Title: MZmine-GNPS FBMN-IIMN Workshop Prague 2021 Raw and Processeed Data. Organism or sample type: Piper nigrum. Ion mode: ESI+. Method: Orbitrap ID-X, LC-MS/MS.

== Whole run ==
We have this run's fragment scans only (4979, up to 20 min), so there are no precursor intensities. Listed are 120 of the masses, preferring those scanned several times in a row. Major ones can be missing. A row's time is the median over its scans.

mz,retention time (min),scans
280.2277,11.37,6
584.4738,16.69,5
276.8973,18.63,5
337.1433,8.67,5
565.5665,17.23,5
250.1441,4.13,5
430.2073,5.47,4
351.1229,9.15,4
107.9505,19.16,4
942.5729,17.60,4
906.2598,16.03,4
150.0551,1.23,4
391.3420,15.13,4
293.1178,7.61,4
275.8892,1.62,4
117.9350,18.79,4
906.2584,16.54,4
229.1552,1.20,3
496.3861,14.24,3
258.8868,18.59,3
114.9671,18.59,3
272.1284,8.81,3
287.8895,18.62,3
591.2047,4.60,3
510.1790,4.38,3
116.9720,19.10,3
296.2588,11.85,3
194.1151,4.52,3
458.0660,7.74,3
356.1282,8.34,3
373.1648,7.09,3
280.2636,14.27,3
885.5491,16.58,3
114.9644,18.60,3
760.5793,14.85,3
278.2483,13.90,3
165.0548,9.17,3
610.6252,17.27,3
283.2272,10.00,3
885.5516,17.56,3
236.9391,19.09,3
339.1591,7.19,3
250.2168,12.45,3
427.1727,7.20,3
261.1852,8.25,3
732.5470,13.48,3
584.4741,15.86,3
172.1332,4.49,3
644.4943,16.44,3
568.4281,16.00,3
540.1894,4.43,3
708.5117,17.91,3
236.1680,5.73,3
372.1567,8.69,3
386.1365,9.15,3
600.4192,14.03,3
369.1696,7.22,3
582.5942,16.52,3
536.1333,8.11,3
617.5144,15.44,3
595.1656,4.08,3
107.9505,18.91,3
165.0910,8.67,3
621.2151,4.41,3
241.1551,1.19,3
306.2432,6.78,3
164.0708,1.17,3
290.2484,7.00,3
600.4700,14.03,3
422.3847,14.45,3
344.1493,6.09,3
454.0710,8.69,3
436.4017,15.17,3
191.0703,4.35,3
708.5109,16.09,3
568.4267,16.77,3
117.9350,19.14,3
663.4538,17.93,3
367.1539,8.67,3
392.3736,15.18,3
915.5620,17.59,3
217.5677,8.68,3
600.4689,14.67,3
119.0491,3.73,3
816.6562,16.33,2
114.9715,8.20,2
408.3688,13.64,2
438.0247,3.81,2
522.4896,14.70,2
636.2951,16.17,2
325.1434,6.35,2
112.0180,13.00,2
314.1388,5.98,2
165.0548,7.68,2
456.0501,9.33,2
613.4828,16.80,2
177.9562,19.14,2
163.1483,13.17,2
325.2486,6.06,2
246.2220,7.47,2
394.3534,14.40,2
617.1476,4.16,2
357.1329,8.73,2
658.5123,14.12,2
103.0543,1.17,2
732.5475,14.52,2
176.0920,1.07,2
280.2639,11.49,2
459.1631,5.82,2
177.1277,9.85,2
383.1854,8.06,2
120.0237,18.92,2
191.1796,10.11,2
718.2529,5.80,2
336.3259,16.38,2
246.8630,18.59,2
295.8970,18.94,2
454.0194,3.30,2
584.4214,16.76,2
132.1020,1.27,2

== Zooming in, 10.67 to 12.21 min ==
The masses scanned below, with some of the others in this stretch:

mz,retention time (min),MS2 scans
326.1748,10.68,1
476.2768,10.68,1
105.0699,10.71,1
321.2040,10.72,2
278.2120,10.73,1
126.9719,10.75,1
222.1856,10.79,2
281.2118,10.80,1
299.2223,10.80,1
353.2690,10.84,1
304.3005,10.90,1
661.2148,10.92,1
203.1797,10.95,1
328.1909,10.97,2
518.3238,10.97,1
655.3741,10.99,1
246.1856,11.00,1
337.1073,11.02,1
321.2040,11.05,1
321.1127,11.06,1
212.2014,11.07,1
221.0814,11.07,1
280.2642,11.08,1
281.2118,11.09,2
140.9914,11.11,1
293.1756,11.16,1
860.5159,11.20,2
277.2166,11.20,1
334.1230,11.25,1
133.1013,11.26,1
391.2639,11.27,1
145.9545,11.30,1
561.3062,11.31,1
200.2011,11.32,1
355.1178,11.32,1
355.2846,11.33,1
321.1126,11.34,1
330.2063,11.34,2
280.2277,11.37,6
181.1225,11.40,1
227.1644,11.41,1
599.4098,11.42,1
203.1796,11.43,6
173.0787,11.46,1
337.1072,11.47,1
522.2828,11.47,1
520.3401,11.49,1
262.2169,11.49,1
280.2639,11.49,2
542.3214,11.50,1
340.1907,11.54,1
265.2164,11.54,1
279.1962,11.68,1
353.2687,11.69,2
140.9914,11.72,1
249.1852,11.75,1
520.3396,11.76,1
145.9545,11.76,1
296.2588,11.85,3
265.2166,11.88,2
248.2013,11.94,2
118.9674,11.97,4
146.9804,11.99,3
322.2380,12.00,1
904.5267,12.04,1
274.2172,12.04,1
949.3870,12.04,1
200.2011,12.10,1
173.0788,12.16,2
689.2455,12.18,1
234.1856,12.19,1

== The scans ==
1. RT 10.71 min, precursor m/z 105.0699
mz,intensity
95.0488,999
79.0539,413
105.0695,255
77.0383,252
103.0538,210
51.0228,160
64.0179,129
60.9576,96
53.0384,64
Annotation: Composition C8H9+; not identified further.

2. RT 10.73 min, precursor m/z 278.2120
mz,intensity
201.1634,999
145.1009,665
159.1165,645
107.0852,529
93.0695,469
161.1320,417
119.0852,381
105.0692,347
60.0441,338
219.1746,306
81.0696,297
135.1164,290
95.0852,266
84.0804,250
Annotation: Composition C17H28NO2+; not identified further. Confidence 0.99.
Fragment ions:
- 60.0441 C2H6NO+
- 81.0696 C6H9+
- 84.0804 C5H10N+
- 93.0695 C7H9+
- 95.0852 C7H11+
- 105.0692 C8H9+
- 107.0852 C8H11+
- 119.0852 C9H11+
- 135.1164 C10H15+
- 145.1009 C11H13+
- 159.1165 C12H15+
- 161.1320 C12H17+
- 201.1634 C15H21+ (loss of C2H7NO2)
- 219.1746 C15H23O+ (loss of C2H5NO)

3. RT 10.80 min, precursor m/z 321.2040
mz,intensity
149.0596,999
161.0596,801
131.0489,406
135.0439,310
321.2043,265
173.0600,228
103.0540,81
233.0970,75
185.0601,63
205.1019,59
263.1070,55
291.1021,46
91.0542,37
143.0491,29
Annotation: Composition C17H30NaO4+; not identified further. This ion alone may not settle the call. Confidence 0.98.
Fragment ions:
- 103.0540 C8H7+
- 131.0489 C9H7O+
- 135.0439 C8H7O2+
- 149.0596 C9H9O2+
- 321.2043 C17H30NaO4+ (precursor)

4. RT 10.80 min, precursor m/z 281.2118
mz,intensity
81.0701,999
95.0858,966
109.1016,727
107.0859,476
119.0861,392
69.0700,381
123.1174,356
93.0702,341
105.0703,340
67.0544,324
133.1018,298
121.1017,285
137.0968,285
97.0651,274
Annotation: Composition C17H29O3+; not identified further. Confidence 1.00.
Fragment ions:
- 67.0544 C5H7+
- 69.0700 C5H9+
- 81.0701 C6H9+
- 93.0702 C7H9+
- 95.0858 C7H11+
- 97.0651 C6H9O+
- 105.0703 C8H9+
- 107.0859 C8H11+
- 109.1016 C8H13+
- 119.0861 C9H11+
- 121.1017 C9H13+
- 123.1174 C9H15+

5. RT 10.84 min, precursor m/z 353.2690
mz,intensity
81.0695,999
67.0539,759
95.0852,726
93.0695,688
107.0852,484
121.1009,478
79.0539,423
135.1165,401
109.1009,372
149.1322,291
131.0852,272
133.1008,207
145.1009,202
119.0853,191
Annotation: [M+H]+ of MG 18:3, C21H36O4. Confidence 0.92.
Fragment ions:
- 67.0539 C5H7+
- 79.0539 C6H7+
- 81.0695 C6H9+
- 93.0695 C7H9+
- 95.0852 C7H11+
- 107.0852 C8H11+
- 109.1009 C8H13+
- 119.0853 C9H11+
- 121.1009 C9H13+
- 131.0852 C10H11+
- 133.1008 C10H13+
- 135.1165 C10H15+
- 145.1009 C11H13+
- 149.1322 C11H17+

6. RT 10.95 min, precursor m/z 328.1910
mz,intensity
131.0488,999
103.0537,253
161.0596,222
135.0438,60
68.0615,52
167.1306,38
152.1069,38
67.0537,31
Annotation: Composition C20H26NO3+; not identified further. Confidence 1.00. Likely class: Benzodioxoles.
Fragment ions:
- 103.0537 C8H7+
- 131.0488 C9H7O+
- 135.0438 C8H7O2+
- 161.0596 C10H9O2+

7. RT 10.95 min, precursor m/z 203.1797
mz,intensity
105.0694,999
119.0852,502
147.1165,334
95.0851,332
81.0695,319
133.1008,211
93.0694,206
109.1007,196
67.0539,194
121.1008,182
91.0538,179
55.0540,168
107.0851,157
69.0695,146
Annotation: Composition C15H23+; not identified further. Confidence 1.00.
Fragment ions:
- 55.0540 C4H7+
- 67.0539 C5H7+
- 69.0695 C5H9+
- 81.0695 C6H9+
- 91.0538 C7H7+
- 93.0694 C7H9+
- 95.0851 C7H11+
- 105.0694 C8H9+ (loss of C7H14)
- 107.0851 C8H11+ (loss of C7H12)
- 109.1007 C8H13+ (loss of C7H10)
- 119.0852 C9H11+ (loss of C6H12)
- 121.1008 C9H13+ (loss of C6H10)
- 133.1008 C10H13+ (loss of C5H10)
- 147.1165 C11H15+ (loss of C4H8)

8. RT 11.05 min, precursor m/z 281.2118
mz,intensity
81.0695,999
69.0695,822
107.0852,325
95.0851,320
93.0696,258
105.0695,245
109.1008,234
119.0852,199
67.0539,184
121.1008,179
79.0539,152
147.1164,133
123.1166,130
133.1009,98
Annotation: Composition C17H29O3+; not identified further. Confidence 1.00.
Fragment ions:
- 67.0539 C5H7+
- 69.0695 C5H9+
- 79.0539 C6H7+
- 81.0695 C6H9+
- 93.0696 C7H9+
- 95.0851 C7H11+
- 105.0695 C8H9+
- 107.0852 C8H11+
- 109.1008 C8H13+
- 119.0852 C9H11+
- 121.1008 C9H13+
- 123.1166 C9H15+
- 133.1009 C10H13+
- 147.1164 C11H15+

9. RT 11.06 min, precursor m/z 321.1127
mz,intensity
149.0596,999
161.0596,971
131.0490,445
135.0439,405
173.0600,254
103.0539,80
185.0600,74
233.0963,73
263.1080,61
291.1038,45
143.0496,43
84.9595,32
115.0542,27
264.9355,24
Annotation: Composition C20H17O4+; not identified further. Confidence 0.99.
Fragment ions:
- 103.0539 C8H7+
- 131.0490 C9H7O+
- 135.0439 C8H7O2+
- 143.0496 C10H7O+
- 149.0596 C9H9O2+
- 161.0596 C10H9O2+
- 173.0600 C11H9O2+
- 185.0600 C12H9O2+
- 233.0963 C17H13O+ (loss of C3H4O3)

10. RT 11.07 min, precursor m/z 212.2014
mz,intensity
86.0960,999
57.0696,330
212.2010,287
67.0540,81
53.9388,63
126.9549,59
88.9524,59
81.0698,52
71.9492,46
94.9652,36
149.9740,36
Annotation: Likely formula C13H25NO ([M+H]+, ion C13H26NO+). Confidence 0.79.
Fragment ions:
- 57.0696 C4H9+
- 67.0540 C5H7+
- 81.0698 C6H9+
- 86.0960 C5H12N+
- 212.2010 C13H26NO+ (precursor)

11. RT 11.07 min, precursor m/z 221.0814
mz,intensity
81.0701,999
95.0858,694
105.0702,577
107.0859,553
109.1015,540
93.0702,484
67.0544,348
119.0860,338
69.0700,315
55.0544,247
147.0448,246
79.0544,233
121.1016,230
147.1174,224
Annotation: Composition C12H13O4+; not identified further. Confidence 1.00.
Fragment ions:
- 55.0544 C4H7+
- 67.0544 C5H7+
- 69.0700 C5H9+
- 79.0544 C6H7+
- 81.0701 C6H9+
- 93.0702 C7H9+
- 105.0702 C8H9+
- 107.0859 C8H11+
- 119.0860 C9H11+
- 121.1016 C9H13+ (loss of C3O4)

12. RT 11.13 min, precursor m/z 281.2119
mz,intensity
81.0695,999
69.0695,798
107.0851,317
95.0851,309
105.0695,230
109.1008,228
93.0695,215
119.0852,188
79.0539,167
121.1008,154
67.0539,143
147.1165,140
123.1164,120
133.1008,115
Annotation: Composition C17H29O3+; not identified further. Confidence 1.00.
Fragment ions:
- 67.0539 C5H7+
- 69.0695 C5H9+
- 79.0539 C6H7+
- 81.0695 C6H9+
- 93.0695 C7H9+
- 95.0851 C7H11+
- 105.0695 C8H9+
- 107.0851 C8H11+
- 109.1008 C8H13+
- 119.0852 C9H11+
- 121.1008 C9H13+
- 123.1164 C9H15+
- 133.1008 C10H13+
- 147.1165 C11H15+

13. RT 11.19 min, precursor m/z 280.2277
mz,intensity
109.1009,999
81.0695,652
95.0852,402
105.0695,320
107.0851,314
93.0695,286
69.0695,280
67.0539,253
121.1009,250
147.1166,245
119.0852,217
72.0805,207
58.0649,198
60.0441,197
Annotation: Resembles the [M+H-H2O]+ spectrum of FA 18:2;O (m/z 279.2319); the precursor differs by +N -CH. Ion formula C17H30NO2+. The formula is firmer than the structure.
Fragment ions:
- 58.0649 C3H8N+
- 67.0539 C5H7+
- 69.0695 C5H9+
- 72.0805 C4H10N+
- 81.0695 C6H9+
- 93.0695 C7H9+
- 95.0852 C7H11+
- 105.0695 C8H9+
- 107.0851 C8H11+
- 109.1009 C8H13+
- 119.0852 C9H11+
- 121.1009 C9H13+
- 147.1166 C11H15+

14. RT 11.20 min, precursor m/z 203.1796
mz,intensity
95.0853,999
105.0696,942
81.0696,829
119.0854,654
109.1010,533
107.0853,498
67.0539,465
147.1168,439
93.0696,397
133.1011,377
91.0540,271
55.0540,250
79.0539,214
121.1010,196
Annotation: Composition C15H23+; not identified further. Confidence 1.00.
Fragment ions:
- 55.0540 C4H7+
- 67.0539 C5H7+
- 79.0539 C6H7+
- 81.0696 C6H9+
- 91.0540 C7H7+
- 93.0696 C7H9+
- 95.0853 C7H11+
- 105.0696 C8H9+ (loss of C7H14)
- 107.0853 C8H11+ (loss of C7H12)
- 109.1010 C8H13+ (loss of C7H10)
- 119.0854 C9H11+ (loss of C6H12)
- 121.1010 C9H13+ (loss of C6H10)
- 133.1011 C10H13+ (loss of C5H10)
- 147.1168 C11H15+ (loss of C4H8)

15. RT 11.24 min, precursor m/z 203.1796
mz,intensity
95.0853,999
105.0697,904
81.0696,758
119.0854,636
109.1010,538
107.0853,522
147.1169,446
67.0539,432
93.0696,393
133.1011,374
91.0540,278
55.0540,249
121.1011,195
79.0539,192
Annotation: Composition C15H23+; not identified further. Confidence 1.00.
Fragment ions:
- 55.0540 C4H7+
- 67.0539 C5H7+
- 79.0539 C6H7+
- 81.0696 C6H9+
- 91.0540 C7H7+
- 93.0696 C7H9+
- 95.0853 C7H11+
- 105.0697 C8H9+ (loss of C7H14)
- 107.0853 C8H11+ (loss of C7H12)
- 109.1010 C8H13+ (loss of C7H10)
- 119.0854 C9H11+ (loss of C6H12)
- 121.1011 C9H13+ (loss of C6H10)
- 133.1011 C10H13+ (loss of C5H10)
- 147.1169 C11H15+ (loss of C4H8)

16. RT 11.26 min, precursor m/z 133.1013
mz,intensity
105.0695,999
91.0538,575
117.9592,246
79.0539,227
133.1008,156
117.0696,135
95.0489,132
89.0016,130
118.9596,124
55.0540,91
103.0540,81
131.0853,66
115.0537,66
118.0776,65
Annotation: Composition C10H13+; not identified further. Confidence 1.00.
Fragment ions:
- 55.0540 C4H7+ (loss of C6H6)
- 79.0539 C6H7+ (loss of C4H6)
- 91.0538 C7H7+ (loss of C3H6)
- 103.0540 C8H7+ (loss of C2H6)
- 105.0695 C8H9+ (loss of C2H4)
- 117.0696 C9H9+ (loss of CH4)
- 133.1008 C10H13+ (precursor)

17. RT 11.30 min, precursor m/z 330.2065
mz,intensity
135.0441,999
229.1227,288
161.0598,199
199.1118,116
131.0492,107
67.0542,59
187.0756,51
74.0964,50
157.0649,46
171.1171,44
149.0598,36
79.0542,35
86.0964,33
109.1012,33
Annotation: Composition C20H28NO3+; not identified further. Confidence 1.00. Likely class: Benzodioxoles.
Fragment ions:
- 67.0542 C5H7+
- 74.0964 C4H12N+
- 131.0492 C9H7O+
- 135.0441 C8H7O2+
- 157.0649 C11H9O+
- 161.0598 C10H9O2+
- 171.1171 C13H15+
- 187.0756 C12H11O2+
- 199.1118 C14H15O+

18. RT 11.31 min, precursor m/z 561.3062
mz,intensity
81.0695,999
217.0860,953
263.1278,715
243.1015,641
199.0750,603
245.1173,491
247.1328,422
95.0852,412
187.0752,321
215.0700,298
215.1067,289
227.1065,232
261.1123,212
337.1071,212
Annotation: Ion formula probably C31H45O9+. Confidence 0.58.
Fragment ions:
- 81.0695 C6H9+
- 95.0852 C7H11+
- 187.0752 C12H11O2+
- 199.0750 C13H11O2+
- 215.0700 C13H11O3+
- 215.1067 C14H15O2+
- 217.0860 C13H13O3+
- 227.1065 C15H15O2+
- 243.1015 C15H15O3+
- 245.1173 C15H17O3+
- 247.1328 C15H19O3+
- 261.1123 C15H17O4+
- 263.1278 C15H19O4+

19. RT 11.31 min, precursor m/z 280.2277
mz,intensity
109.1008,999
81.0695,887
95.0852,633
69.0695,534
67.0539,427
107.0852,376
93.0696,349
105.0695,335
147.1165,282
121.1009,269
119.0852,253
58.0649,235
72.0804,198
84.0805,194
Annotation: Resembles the [M+H-H2O]+ spectrum of FA 18:2;O (m/z 279.2319); the precursor differs by +N -CH. That gives C17H30NO2+. The scaffold is a hypothesis.
Fragment ions:
- 58.0649 C3H8N+
- 67.0539 C5H7+
- 69.0695 C5H9+
- 72.0804 C4H10N+
- 81.0695 C6H9+
- 84.0805 C5H10N+
- 93.0696 C7H9+
- 95.0852 C7H11+
- 105.0695 C8H9+
- 107.0852 C8H11+
- 109.1008 C8H13+
- 119.0852 C9H11+
- 121.1009 C9H13+
- 147.1165 C11H15+

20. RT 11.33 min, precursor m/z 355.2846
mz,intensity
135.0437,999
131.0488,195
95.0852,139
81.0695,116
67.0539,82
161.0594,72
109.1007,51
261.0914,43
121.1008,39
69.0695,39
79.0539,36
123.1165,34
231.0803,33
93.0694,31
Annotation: Tentatively the lipid MG 18:2 (C21H38O4, [M+H]+). Confidence 0.51.
Fragment ions:
- 67.0539 C5H7+
- 81.0695 C6H9+
- 95.0852 C7H11+
- 109.1007 C8H13+
- 131.0488 C9H7O+
- 135.0437 C8H7O2+

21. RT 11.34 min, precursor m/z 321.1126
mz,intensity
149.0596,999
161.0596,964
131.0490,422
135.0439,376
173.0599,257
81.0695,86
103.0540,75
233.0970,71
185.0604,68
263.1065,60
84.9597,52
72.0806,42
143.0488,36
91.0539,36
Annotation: Composition C20H17O4+; not identified further. Confidence 0.99.
Fragment ions:
- 81.0695 C6H9+
- 103.0540 C8H7+
- 131.0490 C9H7O+
- 135.0439 C8H7O2+
- 149.0596 C9H9O2+
- 161.0596 C10H9O2+
- 173.0599 C11H9O2+
- 263.1065 C18H15O2+ (loss of C2H2O2)

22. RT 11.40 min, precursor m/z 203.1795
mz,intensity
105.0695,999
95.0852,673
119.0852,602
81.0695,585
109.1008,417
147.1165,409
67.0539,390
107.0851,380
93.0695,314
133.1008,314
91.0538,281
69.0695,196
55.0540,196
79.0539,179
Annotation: Composition C15H23+; not identified further. Confidence 1.00.
Fragment ions:
- 55.0540 C4H7+
- 67.0539 C5H7+
- 69.0695 C5H9+
- 79.0539 C6H7+
- 81.0695 C6H9+
- 91.0538 C7H7+
- 93.0695 C7H9+
- 95.0852 C7H11+
- 105.0695 C8H9+ (loss of C7H14)
- 107.0851 C8H11+ (loss of C7H12)
- 109.1008 C8H13+ (loss of C7H10)
- 119.0852 C9H11+ (loss of C6H12)
- 133.1008 C10H13+ (loss of C5H10)
- 147.1165 C11H15+ (loss of C4H8)

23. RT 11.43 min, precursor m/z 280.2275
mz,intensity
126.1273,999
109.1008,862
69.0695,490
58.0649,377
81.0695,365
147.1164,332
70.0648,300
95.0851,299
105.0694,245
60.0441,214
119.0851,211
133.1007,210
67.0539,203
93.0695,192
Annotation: Ion formula probably C17H30NO2+. Confidence 0.78.
Fragment ions:
- 58.0649 C3H8N+
- 60.0441 C2H6NO+
- 67.0539 C5H7+
- 69.0695 C5H9+
- 70.0648 C4H8N+
- 81.0695 C6H9+
- 93.0695 C7H9+
- 95.0851 C7H11+
- 105.0694 C8H9+
- 109.1008 C8H13+
- 119.0851 C9H11+
- 126.1273 C8H16N+
- 133.1007 C10H13+
- 147.1164 C11H15+

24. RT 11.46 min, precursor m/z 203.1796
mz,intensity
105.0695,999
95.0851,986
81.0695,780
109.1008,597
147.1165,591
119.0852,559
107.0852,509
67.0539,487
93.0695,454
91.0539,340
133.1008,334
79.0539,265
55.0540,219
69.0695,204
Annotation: Composition C15H23+; not identified further. Confidence 1.00.
Fragment ions:
- 55.0540 C4H7+
- 67.0539 C5H7+
- 69.0695 C5H9+
- 79.0539 C6H7+
- 81.0695 C6H9+
- 91.0539 C7H7+
- 93.0695 C7H9+
- 95.0851 C7H11+
- 105.0695 C8H9+ (loss of C7H14)
- 107.0852 C8H11+ (loss of C7H12)
- 109.1008 C8H13+ (loss of C7H10)
- 119.0852 C9H11+ (loss of C6H12)
- 133.1008 C10H13+ (loss of C5H10)
- 147.1165 C11H15+ (loss of C4H8)

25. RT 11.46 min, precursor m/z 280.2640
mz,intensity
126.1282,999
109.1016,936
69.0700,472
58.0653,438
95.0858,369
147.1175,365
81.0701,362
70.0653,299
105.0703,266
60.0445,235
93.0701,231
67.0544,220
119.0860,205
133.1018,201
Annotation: Ion formula probably C18H34NO+. Confidence 0.70.
Fragment ions:
- 58.0653 C3H8N+
- 60.0445 C2H6NO+
- 67.0544 C5H7+
- 69.0700 C5H9+
- 70.0653 C4H8N+
- 81.0701 C6H9+
- 93.0701 C7H9+
- 95.0858 C7H11+
- 105.0703 C8H9+
- 109.1016 C8H13+
- 119.0860 C9H11+
- 126.1282 C8H16N+

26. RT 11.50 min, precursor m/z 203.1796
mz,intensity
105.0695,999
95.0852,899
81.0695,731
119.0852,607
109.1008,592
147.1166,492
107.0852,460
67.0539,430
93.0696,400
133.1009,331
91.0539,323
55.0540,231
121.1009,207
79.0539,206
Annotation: Composition C15H23+; not identified further. Confidence 1.00.
Fragment ions:
- 55.0540 C4H7+
- 67.0539 C5H7+
- 79.0539 C6H7+
- 81.0695 C6H9+
- 91.0539 C7H7+
- 93.0696 C7H9+
- 95.0852 C7H11+
- 105.0695 C8H9+ (loss of C7H14)
- 107.0852 C8H11+ (loss of C7H12)
- 109.1008 C8H13+ (loss of C7H10)
- 119.0852 C9H11+ (loss of C6H12)
- 121.1009 C9H13+ (loss of C6H10)
- 133.1009 C10H13+ (loss of C5H10)
- 147.1166 C11H15+ (loss of C4H8)

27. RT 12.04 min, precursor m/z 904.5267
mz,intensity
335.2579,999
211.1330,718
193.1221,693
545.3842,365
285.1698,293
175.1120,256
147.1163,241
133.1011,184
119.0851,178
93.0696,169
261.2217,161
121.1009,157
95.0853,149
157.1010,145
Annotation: Likely formula C45H74O17 ([M+NH4]+, ion C45H78NO17+). Confidence 0.92.
Fragment ions:
- 93.0696 C7H9+
- 95.0853 C7H11+
- 119.0851 C9H11+
- 121.1009 C9H13+
- 133.1011 C10H13+
- 147.1163 C11H15+
- 157.1010 C12H13+
- 175.1120 C12H15O+
- 193.1221 C12H17O2+
- 211.1330 C12H19O3+
- 285.1698 C15H25O5+
- 335.2579 C21H35O3+
- 545.3842 C33H53O6+

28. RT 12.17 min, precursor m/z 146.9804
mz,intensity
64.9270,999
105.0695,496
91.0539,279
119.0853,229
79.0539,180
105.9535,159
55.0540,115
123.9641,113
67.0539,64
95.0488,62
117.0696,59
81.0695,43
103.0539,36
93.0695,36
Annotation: Formula: undetermined. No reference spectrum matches.

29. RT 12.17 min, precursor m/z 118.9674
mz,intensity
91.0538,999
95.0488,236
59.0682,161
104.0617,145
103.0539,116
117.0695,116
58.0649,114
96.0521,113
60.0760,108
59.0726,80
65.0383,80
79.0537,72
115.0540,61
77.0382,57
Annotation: Formula: undetermined. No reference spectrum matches.

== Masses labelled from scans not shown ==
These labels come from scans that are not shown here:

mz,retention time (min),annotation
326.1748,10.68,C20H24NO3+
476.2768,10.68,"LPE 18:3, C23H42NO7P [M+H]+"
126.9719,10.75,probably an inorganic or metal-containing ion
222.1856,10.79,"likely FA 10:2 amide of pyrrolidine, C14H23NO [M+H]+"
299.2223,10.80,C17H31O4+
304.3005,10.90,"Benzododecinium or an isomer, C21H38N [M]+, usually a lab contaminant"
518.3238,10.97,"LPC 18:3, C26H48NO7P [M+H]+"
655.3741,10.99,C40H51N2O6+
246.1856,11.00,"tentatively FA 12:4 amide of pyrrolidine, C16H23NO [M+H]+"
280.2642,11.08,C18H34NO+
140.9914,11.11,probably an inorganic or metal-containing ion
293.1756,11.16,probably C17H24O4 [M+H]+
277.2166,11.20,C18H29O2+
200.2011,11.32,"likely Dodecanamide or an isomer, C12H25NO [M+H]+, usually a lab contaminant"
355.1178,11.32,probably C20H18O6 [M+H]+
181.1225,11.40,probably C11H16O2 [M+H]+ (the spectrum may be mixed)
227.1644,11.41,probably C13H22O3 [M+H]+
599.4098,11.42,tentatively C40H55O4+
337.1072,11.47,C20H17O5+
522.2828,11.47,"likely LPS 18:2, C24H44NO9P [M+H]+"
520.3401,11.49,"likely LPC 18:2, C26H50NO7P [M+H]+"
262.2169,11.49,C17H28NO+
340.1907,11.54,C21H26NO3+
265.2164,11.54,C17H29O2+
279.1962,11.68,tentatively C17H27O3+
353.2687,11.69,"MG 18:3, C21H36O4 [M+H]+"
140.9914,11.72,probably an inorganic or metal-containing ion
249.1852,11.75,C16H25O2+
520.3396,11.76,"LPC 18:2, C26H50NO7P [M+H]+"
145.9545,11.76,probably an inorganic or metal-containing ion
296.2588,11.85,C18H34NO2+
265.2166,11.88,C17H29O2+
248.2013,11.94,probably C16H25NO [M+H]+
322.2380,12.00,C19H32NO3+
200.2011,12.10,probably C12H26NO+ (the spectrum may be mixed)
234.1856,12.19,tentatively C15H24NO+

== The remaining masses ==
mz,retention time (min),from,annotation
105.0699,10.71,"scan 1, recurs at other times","probably C8H9+ (perhaps background, or a peak's tail)"
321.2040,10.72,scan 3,probably C17H30NaO4+
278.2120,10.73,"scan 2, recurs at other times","C17H28NO2+ (perhaps background, or a peak's tail)"
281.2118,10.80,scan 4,C17H29O3+
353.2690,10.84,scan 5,"MG 18:3, C21H36O4 [M+H]+"
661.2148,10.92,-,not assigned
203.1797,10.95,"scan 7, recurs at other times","C15H23+ (perhaps background, or a peak's tail)"
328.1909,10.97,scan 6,C20H26NO3+
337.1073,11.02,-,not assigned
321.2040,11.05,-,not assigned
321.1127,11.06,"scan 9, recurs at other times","C20H17O4+ (perhaps background, or a peak's tail)"
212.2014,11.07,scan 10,probably C13H25NO [M+H]+
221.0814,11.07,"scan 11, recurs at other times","C12H13O4+ (perhaps background, or a peak's tail)"
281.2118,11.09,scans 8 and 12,C17H29O3+
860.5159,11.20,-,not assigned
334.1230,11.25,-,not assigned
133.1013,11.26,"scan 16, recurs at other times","C10H13+ (perhaps background, or a peak's tail)"
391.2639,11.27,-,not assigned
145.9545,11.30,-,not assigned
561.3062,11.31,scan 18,tentatively C31H45O9+
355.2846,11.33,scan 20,"tentatively MG 18:2, C21H38O4 [M+H]+"
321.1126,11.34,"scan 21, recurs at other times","C20H17O4+ (perhaps background, or a peak's tail)"
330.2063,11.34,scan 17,C20H28NO3+
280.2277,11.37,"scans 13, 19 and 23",C17H30NO2+
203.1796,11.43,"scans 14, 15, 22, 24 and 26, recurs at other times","C15H23+ (perhaps background, or a peak's tail)"
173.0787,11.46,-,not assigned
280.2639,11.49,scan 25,tentatively C18H34NO+
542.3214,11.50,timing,probably [M+Na]+ of the molecule that gives 520.3401 (likely LPC 18:2)
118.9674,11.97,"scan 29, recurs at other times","not assigned (perhaps background, or a peak's tail)"
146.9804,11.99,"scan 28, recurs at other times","not assigned (perhaps background, or a peak's tail)"
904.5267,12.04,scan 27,probably C45H74O17 [M+NH4]+
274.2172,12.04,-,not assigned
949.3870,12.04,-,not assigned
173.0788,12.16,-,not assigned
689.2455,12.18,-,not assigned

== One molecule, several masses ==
- At 11.49 min, 2 masses probably come from one molecule, likely LPC 18:2 (C26H50NO7P): 520.3401 [M+H]+ and 542.3214 [M+Na]+.